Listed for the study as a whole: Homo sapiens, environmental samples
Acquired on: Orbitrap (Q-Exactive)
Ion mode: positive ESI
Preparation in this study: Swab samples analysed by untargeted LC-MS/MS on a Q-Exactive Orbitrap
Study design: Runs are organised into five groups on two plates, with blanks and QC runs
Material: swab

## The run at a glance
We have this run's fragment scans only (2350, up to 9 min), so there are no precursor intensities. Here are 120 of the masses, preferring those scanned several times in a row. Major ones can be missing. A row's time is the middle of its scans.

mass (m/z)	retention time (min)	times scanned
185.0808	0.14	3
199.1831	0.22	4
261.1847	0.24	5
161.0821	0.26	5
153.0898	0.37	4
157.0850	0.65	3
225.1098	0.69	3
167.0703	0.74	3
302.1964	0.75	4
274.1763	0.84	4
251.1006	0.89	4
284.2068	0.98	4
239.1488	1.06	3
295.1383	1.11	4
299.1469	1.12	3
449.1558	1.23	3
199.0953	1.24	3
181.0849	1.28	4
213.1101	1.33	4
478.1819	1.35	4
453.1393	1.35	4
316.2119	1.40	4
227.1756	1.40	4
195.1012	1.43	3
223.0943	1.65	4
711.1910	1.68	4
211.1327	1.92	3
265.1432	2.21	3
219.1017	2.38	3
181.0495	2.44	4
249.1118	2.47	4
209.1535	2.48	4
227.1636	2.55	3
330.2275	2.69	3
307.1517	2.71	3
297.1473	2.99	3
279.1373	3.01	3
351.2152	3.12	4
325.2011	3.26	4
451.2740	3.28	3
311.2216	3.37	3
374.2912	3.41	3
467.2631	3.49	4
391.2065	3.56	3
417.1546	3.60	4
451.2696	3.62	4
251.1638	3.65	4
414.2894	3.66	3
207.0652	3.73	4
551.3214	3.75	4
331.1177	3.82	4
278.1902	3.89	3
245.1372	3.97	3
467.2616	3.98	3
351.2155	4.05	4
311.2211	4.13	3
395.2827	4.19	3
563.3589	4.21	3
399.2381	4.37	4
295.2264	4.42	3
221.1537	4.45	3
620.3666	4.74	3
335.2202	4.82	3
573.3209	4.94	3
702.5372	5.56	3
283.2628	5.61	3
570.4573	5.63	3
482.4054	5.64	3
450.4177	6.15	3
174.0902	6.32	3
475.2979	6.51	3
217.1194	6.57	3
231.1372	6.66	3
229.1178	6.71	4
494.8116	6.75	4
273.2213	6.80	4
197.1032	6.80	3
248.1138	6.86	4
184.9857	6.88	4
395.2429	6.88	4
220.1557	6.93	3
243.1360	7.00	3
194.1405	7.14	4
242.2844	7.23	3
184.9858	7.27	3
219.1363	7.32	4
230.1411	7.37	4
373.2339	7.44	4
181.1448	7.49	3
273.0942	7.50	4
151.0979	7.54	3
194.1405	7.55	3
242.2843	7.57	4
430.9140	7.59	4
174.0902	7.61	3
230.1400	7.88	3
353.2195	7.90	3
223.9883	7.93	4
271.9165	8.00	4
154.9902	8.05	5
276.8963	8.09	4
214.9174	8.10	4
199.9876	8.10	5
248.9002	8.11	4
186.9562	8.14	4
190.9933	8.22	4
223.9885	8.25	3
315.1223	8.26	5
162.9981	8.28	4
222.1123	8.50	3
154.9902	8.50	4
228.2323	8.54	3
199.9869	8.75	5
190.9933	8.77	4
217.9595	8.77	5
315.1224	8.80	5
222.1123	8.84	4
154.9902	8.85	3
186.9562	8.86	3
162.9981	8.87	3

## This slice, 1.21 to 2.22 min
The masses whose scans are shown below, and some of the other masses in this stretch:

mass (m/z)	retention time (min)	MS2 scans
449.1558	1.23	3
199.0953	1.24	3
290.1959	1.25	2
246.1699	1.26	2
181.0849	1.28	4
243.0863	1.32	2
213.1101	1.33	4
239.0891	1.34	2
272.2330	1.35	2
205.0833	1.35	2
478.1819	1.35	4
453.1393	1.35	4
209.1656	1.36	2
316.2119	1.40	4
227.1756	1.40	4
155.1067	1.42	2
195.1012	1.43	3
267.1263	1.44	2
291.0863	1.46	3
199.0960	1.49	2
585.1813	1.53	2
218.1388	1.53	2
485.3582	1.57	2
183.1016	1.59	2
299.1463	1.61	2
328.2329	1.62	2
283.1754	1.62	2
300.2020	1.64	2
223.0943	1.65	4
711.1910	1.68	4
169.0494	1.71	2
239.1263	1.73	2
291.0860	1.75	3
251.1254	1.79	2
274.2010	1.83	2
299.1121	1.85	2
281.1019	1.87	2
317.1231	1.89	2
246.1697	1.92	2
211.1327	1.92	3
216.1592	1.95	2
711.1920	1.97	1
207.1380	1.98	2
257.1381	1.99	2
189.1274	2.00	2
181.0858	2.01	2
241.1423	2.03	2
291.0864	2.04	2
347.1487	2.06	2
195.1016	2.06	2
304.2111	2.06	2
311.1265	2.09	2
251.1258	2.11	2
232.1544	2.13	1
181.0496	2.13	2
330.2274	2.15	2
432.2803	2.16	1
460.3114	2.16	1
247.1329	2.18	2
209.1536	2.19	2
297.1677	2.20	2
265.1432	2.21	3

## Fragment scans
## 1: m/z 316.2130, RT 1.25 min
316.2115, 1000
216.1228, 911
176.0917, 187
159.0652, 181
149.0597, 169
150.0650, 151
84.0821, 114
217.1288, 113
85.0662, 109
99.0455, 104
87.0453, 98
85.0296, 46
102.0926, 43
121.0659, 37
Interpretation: Likely formula C16H29NO5 ([M+H]+, ion C16H30NO5+). A better scan would help confirm this. Confidence 0.92.
Structure candidates for C16H29NO5 [M+H]+, most likely first:
COC(=O)CCC(=O)OCCN1C(C)(C)CC(O)CC1(C)C: 0.44
C=C(CC(=O)OC)OOCCN1C(C)(C)CC(O)CC1(C)C: 0.05
COC(=O)CCC(=O)OCCN1C(C)(C)CCC(O)C1(C)C: 0.03
not listed: 0.48

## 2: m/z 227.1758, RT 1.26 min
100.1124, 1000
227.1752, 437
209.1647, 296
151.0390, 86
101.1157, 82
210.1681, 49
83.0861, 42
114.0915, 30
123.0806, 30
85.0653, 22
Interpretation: Ion formula C12H23N2O2+; adduct and structure open. Confidence 1.00.

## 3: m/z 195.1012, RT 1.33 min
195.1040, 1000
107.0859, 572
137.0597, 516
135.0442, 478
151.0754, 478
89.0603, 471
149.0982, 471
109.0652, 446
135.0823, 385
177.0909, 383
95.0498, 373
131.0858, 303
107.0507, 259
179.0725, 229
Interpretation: Mass differences fit H2O to 177.0909, CH2O2 + H2O to 131.0858. Low-mass fragments fit 131.0858 C10H11+, 109.0652 C7H9O+, 107.0859 C8H11+, 95.0498 C6H7O+, 89.0603 C4H9O2+. Commonly read as 89.0603 (polyethylene glycol unit), though other structures fit. Ranked ion formulas (unconfirmed): C11H15O3+, score 0.86.

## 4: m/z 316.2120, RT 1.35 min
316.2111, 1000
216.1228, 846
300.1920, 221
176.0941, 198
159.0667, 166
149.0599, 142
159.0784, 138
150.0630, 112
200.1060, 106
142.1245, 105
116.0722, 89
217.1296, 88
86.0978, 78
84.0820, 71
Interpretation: Likely formula C16H29NO5 ([M+H]+, ion C16H30NO5+).

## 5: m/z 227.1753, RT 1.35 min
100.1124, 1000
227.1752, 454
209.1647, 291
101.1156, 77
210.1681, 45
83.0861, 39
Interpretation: Ion formula C12H23N2O2+; adduct and structure open. Confidence 1.00.

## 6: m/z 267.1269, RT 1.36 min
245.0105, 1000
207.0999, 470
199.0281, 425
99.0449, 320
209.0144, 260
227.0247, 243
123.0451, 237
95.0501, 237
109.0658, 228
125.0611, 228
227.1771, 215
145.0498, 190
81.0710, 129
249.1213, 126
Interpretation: Not annotated.

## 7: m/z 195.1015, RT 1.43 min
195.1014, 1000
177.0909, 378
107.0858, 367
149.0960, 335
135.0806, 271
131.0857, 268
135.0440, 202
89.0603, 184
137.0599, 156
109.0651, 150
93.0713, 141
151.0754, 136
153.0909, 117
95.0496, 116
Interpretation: Ion formula C11H15O3+; adduct and structure open. Confidence 1.00.

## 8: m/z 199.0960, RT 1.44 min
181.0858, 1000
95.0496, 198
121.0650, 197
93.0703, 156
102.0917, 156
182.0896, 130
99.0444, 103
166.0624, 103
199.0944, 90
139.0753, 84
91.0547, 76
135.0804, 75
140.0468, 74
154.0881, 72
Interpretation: Ion formula C10H15O4+; adduct and structure open. Confidence 1.00.

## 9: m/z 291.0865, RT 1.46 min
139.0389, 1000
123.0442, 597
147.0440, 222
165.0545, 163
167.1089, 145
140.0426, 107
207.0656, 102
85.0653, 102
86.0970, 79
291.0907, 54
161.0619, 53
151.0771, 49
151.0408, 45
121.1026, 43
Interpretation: Neutral formula C15H14O6 ([M+H]+); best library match epicatechin, SMILES Oc1cc(O)c2c(c1)OC(c1ccc(O)c(O)c1)C(O)C2. Alternative with the same formula: 3`,4,4`,5,7-Pentahydroxyflavan (Oc1cc(O)c2c(c1)OC(c1ccc(O)c(O)c1)CC2O).

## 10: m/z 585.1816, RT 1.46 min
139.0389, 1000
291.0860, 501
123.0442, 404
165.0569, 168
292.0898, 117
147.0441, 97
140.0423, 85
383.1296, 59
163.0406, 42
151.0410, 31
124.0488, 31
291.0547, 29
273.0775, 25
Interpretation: Likely formula C26H32O15 ([M+H]+, ion C26H33O15+). Confidence 0.98.

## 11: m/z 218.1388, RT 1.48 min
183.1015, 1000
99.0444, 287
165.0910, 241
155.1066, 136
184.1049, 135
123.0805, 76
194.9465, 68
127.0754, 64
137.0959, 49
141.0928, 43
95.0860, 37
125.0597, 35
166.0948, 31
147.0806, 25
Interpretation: Likely formula C10H16O4 ([M+NH4]+, ion C10H20NO4+). Confidence 0.99.
Structure candidates for C10H16O4 [M+NH4]+, most likely first:
6,9-dioxo-decanoic acid, CC(=O)CCC(=O)CCCCC(=O)O: 0.18
not listed: 0.82

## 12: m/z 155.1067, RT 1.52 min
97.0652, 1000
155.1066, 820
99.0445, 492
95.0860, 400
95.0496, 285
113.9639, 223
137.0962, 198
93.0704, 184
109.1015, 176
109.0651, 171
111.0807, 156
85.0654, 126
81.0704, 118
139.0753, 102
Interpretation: Ion formula C9H15O2+; adduct and structure open. Confidence 1.00.

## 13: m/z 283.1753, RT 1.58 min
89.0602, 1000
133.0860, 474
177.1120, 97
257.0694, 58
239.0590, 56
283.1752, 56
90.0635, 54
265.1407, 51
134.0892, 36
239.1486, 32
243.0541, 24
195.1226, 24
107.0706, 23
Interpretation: Neutral formula C12H26O7 ([M+H]+); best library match Hexaethylene glycol, SMILES OCCOCCOCCOCCOCCOCCO.

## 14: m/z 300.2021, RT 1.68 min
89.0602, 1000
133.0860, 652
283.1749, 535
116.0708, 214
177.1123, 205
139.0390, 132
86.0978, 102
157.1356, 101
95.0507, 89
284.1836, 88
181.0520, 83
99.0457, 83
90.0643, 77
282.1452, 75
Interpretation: Elutes with scan 13, and the two masses fit one molecule, C12H26O7, as [M+H]+ there and [M+NH4]+ here. That would make the ion C12H30NO7+.

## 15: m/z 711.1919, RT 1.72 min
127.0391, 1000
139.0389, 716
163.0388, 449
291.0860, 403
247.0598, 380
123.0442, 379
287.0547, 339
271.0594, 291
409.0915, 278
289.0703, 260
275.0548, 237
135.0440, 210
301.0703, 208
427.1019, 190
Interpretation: Likely formula C35H34O16 ([M+H]+, ion C35H35O16+). Confidence 0.98.
Structure candidates for C35H34O16 [M+H]+, most likely first:
Oc1cc(O)c2c(c1)OC(c1ccc(O)c(O)c1)C(OC1OCC(O)C(O)C1O)C2c1c(O)cc(O)c2c1OC(c1ccc(O)c(O)c1)C(O)C2 (in silico): 0.16
Oc1cc(O)c2c(c1)OC(c1ccc(O)c(O)c1)C(O)C2c1c(OC2OCC(O)C(O)C2O)cc(O)c2c1OC(c1ccc(O)c(O)c1)C(O)C2: 0.06
not listed: 0.78

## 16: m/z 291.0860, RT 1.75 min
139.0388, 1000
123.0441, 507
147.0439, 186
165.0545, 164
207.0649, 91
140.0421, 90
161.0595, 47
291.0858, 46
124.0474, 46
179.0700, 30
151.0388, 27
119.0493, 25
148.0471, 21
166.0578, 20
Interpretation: Level 2: epicatechin | C15H14O6 | [M+H]+ | Oc1cc(O)c2c(c1)OC(c1ccc(O)c(O)c1)C(O)C2 Ambiguous: 3`,4,4`,5,7-Pentahydroxyflavan (Oc1cc(O)c2c(c1)OC(c1ccc(O)c(O)c1)CC2O) fits too.

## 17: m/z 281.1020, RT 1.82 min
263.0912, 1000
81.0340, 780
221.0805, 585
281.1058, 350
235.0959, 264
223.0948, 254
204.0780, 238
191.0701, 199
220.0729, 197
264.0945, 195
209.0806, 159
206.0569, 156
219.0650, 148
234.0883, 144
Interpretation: Ion formula C14H17O6+; adduct and structure open. Confidence 0.99.

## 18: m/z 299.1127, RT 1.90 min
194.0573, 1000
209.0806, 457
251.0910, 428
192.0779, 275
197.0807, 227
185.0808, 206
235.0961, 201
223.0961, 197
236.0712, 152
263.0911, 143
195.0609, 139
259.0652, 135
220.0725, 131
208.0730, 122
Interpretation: Ion formula C14H19O7+; adduct and structure open. Confidence 0.98.

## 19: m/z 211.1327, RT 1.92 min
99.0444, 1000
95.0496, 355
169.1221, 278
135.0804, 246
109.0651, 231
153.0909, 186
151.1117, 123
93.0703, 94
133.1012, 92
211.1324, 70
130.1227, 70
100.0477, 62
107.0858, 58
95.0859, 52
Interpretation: Ion formula C12H19O3+; adduct and structure open. Confidence 1.00.

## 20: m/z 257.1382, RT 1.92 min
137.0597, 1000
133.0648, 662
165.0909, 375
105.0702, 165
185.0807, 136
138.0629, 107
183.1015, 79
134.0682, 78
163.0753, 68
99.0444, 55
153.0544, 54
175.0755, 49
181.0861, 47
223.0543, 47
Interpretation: Likely formula C13H20O5 ([M+H]+, ion C13H21O5+). Confidence 0.97.
Structure candidates for C13H20O5 [M+H]+, most likely first:
2-[4-(3-Hydroxypropyl)-2-methoxyphenoxy]-1,3-propanediol, COc1cc(CCCO)ccc1OC(CO)CO: 0.18
not listed: 0.82

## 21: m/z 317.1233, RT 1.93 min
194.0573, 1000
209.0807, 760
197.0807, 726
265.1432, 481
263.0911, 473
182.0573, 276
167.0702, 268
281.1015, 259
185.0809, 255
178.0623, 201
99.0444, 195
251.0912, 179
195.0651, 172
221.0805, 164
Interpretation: Likely formula C14H20O8 ([M+H]+, ion C14H21O8+). Confidence 0.94.

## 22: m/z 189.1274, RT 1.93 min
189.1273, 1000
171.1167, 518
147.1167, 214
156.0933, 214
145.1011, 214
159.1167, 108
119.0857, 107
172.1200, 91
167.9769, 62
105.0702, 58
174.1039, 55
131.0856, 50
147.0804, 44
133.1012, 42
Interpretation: Ion formula C13H17O+; adduct and structure open. Confidence 1.00.

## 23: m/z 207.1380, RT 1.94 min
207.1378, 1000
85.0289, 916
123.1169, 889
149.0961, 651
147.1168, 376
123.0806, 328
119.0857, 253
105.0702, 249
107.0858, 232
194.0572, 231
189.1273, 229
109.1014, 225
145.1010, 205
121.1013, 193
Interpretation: Ion formula C13H19O2+; adduct and structure open. Confidence 0.99.

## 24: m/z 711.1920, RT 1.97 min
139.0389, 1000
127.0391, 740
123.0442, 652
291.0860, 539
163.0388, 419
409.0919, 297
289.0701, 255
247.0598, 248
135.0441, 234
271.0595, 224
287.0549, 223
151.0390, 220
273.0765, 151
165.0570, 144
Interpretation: Likely formula C35H34O16 ([M+H]+, ion C35H35O16+). Confidence 0.97. Class: Flavonoids.
Structure candidates for C35H34O16 [M+H]+, most likely first:
Oc1cc(O)c2c(c1)OC(c1ccc(O)c(O)c1)C(OC1OCC(O)C(O)C1O)C2c1c(O)cc(O)c2c1OC(c1ccc(O)c(O)c1)C(O)C2 (in silico): 0.16
Oc1cc(O)c2c(c1)OC(c1ccc(O)c(O)c1)C(O)C2c1c(OC2OCC(O)C(O)C2O)cc(O)c2c1OC(c1ccc(O)c(O)c1)C(O)C2: 0.06
not listed: 0.78

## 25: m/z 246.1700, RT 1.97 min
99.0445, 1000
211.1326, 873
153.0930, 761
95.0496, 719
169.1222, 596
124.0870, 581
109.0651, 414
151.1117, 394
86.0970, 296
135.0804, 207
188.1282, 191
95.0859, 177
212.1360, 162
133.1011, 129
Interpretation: Ion formula C12H24NO4+; adduct and structure open. Confidence 1.00.

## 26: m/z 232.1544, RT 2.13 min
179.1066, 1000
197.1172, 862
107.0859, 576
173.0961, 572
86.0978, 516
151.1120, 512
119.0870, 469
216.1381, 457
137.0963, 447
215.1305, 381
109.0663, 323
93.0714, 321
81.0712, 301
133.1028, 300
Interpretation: Mass differences fit H2O + NH3 to 197.1172, C6H10O4 to 86.0978. Ion formula C11H22NO4+; adduct and structure open. A better scan would help confirm this.

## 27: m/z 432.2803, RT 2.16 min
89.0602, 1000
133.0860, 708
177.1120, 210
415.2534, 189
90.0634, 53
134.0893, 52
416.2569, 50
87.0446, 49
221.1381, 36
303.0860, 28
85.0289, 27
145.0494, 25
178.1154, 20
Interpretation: Mass differences fit NH3 to 415.2534. [M+NH4]+ of C18H38O10, probably Nonaethylene glycol, OCCOCCOCCOCCOCCOCCOCCOCCOCCO. Confidence 0.88. Class: Organooxygen compounds.
Structure candidates for C18H38O10 [M+NH4]+, most likely first:
Nonaethylene glycol, OCCOCCOCCOCCOCCOCCOCCOCCOCCO: 0.88
not listed: 0.12

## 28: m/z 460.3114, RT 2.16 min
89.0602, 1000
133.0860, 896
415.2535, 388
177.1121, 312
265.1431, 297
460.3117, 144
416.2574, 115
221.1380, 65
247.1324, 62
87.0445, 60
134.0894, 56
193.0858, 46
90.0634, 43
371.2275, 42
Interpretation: Mass differences fit C2H7N to 415.2535. [M+NH4]+ of C20H42O10; best candidate, uncertain: PEG-10EO, CCOCCOCCOCCOCCOCCOCCOCCOCCOCCO. Confidence 0.54.
Structure candidates for C20H42O10 [M+NH4]+, most likely first:
PEG-10EO, CCOCCOCCOCCOCCOCCOCCOCCOCCOCCO: 0.54
not listed: 0.46

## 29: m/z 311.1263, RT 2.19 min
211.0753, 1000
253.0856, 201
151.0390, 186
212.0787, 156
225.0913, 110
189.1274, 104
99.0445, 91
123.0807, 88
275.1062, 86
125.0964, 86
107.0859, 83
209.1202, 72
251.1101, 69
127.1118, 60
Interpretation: Low-mass fragments fit 127.1118 C8H15O+, 107.0859 C8H11+, 99.0445 C5H7O2+.

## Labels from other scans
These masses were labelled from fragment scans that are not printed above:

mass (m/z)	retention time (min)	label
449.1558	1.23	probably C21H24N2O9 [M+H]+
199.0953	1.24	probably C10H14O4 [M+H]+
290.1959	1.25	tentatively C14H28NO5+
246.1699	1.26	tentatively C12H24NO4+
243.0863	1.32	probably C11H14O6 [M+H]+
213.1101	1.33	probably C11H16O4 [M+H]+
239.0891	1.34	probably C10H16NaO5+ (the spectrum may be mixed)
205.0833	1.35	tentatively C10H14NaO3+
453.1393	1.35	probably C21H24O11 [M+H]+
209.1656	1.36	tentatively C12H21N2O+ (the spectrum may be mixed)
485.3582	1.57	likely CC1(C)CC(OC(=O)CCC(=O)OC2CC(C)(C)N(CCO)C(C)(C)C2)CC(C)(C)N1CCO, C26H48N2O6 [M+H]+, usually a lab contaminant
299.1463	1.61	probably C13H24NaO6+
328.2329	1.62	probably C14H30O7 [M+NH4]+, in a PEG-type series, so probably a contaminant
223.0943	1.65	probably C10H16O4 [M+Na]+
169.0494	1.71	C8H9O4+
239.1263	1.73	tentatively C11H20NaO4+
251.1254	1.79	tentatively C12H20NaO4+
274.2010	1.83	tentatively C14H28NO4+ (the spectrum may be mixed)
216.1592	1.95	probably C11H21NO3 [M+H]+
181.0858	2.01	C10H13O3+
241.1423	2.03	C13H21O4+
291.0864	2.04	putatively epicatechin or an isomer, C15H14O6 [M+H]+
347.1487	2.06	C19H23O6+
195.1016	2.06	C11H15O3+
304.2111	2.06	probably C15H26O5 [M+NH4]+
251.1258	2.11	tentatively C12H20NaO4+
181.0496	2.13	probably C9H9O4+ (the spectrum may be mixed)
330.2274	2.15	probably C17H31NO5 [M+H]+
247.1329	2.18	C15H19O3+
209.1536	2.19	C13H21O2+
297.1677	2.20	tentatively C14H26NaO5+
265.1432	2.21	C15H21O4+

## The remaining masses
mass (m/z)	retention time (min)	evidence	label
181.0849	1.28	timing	probably [M+H-H2O]+ of the molecule that gives 199.0953 (C10H14O4)
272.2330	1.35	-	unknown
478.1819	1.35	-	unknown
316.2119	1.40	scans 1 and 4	probably C16H29NO5 [M+H]+
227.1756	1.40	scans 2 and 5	C12H23N2O2+
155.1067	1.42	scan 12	C9H15O2+
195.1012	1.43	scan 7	C11H15O3+
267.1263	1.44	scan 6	unknown
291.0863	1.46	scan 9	putatively epicatechin or an isomer, C15H14O6 [M+H]+
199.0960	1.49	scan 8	C10H15O4+
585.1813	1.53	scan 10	probably C26H32O15 [M+H]+
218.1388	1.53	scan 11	probably C10H16O4 [M+NH4]+
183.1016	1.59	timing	probably [M+H-H2O]+ of the molecule that gives 218.1388 (C10H16O4)
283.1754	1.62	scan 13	putatively Hexaethylene glycol, C12H26O7 [M+H]+, usually a lab contaminant
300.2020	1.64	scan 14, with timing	probably [M+NH4]+ of the molecule that gives 283.1754 (putatively Hexaethylene glycol), usually a lab contaminant
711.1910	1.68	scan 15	probably C35H34O16 [M+H]+
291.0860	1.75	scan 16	putatively epicatechin or an isomer, C15H14O6 [M+H]+
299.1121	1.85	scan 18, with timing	probably [M+H-H2O]+ of the molecule that gives 317.1231 (C14H20O8)
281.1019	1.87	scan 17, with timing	probably [M+H-2H2O]+ of the molecule that gives 317.1231 (C14H20O8)
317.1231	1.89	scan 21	probably C14H20O8 [M+H]+
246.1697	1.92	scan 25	C12H24NO4+
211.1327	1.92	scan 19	C12H19O3+
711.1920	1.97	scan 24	probably C35H34O16 [M+H]+
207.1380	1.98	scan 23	C13H19O2+
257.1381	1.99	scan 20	probably C13H20O5 [M+H]+
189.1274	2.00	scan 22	C13H17O+
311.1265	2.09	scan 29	unknown
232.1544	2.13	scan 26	probably C11H22NO4+
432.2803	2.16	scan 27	likely Nonaethylene glycol, C18H38O10 [M+NH4]+, usually a lab contaminant
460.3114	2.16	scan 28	tentatively PEG-10EO, C20H42O10 [M+NH4]+, usually a lab contaminant

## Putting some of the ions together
- At 1.24 min, 2 masses probably come from one molecule, C10H14O4: 199.0953 [M+H]+ and 181.0849 [M+H-H2O]+.
- At 1.53 min, 2 masses probably come from one molecule, C10H16O4: 218.1388 [M+NH4]+ and 183.1016 [M+H-H2O]+.
- At 1.62 min, 2 masses probably come from one molecule, putatively Hexaethylene glycol (C12H26O7), usually a lab contaminant: 283.1754 [M+H]+ and 300.2020 [M+NH4]+.
- At 1.89 min, 3 masses probably come from one molecule, C14H20O8: 317.1231 [M+H]+, 299.1121 [M+H-H2O]+ and 281.1019 [M+H-2H2O]+.